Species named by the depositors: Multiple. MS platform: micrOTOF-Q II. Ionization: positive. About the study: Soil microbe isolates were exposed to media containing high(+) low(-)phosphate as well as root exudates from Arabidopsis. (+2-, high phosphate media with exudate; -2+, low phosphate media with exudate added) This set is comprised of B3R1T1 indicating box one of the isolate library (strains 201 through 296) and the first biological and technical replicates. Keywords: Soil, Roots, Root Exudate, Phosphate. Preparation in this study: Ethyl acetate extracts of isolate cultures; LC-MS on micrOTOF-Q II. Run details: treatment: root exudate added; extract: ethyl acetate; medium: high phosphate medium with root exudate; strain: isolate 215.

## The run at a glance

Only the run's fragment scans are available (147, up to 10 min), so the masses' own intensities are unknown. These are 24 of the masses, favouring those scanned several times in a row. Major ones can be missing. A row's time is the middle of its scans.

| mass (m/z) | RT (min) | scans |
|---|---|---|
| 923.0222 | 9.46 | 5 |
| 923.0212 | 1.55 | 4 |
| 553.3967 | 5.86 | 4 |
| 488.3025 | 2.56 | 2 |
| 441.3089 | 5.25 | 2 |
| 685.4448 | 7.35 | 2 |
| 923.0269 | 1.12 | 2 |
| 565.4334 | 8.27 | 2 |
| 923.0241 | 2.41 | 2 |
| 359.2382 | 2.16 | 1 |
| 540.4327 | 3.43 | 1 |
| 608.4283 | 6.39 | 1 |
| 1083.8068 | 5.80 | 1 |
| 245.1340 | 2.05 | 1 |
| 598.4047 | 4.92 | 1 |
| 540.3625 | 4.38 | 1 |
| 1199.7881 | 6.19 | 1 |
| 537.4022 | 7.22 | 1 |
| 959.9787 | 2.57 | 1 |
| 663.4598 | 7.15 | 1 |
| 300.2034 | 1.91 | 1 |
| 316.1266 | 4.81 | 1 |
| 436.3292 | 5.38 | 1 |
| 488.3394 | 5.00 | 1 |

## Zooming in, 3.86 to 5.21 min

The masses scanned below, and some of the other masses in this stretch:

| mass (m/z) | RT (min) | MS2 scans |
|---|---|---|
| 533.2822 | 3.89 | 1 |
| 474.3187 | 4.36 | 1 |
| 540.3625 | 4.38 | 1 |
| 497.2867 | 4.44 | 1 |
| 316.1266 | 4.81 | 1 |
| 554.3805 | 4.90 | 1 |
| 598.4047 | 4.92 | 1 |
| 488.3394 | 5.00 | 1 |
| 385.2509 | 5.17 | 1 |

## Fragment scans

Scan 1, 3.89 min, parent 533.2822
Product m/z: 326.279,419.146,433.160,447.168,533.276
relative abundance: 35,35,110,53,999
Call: [M+H]+ of C35H36N2O3; a weak lead is CCCCCCN(CC)c1ccc2c(c1)Oc1cc(C)c(Nc3ccccc3)cc1C21OC(=O)c2ccccc21 or something close to it. (p = 0.51).
Peak formulas, by exact mass: 433.160: C28H21N2O3+; 447.168: C29H23N2O3+ loss of C6H14; 533.276: C35H37N2O3+ precursor

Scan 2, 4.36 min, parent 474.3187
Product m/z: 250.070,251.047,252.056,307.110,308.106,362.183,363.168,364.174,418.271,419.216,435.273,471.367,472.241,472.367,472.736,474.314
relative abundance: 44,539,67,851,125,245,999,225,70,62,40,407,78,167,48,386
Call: Best ion formula, uncertain: C28H45NO3P+. This scan alone may not settle the call. Some main peaks are unassigned, so the spectrum may be mixed.

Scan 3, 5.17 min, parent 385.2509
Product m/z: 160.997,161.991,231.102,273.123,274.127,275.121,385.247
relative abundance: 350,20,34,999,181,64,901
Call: Likely formula C19H36N4S2 ([M+H]+, ion C19H37N4S2+). (p = 0.70).
Peak formulas, by exact mass: 273.123: C11H21N4S2+; 385.247: C19H37N4S2+ precursor
Ranked candidates for C19H36N4S2 [M+H]+: 0.10 6-(dioctylamino)-1H-1,3,5-triazine-2,4-dithione, CCCCCCCCN(CCCCCCCC)c1nc(=S)[nH]c(=S)[nH]1; 0.06 6-[bis(2-ethylhexyl)amino]-1H-1,3,5-triazine-2,4-dithione, CCCCC(CC)CN(CC(CC)CCCC)c1nc(=S)[nH]c(=S)[nH]1; 0.84 none of these

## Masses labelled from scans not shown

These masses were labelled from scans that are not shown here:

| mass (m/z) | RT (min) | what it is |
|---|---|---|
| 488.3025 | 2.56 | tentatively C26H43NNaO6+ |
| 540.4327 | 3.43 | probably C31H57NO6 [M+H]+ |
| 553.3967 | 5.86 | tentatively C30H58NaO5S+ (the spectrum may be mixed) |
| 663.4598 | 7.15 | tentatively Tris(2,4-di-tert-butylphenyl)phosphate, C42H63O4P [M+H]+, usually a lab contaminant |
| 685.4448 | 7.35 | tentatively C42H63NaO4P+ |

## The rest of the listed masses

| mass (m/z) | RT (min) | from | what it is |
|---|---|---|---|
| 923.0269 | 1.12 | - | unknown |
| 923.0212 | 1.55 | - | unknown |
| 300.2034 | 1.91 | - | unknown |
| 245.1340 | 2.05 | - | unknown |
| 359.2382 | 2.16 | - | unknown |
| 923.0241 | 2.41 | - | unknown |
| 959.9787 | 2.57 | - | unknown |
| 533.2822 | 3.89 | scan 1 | tentatively CCCCCCN(CC)c1ccc2c(c1)Oc1cc(C)c(Nc3ccccc3)cc1C21OC(=O)c2ccccc21 or an isomer, C35H36N2O3 [M+H]+, usually a lab contaminant |
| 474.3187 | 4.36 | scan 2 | tentatively C28H45NO3P+ (the spectrum may be mixed) |
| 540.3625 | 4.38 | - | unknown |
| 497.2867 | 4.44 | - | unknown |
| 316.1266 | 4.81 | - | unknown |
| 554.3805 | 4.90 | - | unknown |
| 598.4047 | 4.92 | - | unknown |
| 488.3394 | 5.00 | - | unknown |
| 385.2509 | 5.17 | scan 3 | probably C19H36N4S2 [M+H]+ |
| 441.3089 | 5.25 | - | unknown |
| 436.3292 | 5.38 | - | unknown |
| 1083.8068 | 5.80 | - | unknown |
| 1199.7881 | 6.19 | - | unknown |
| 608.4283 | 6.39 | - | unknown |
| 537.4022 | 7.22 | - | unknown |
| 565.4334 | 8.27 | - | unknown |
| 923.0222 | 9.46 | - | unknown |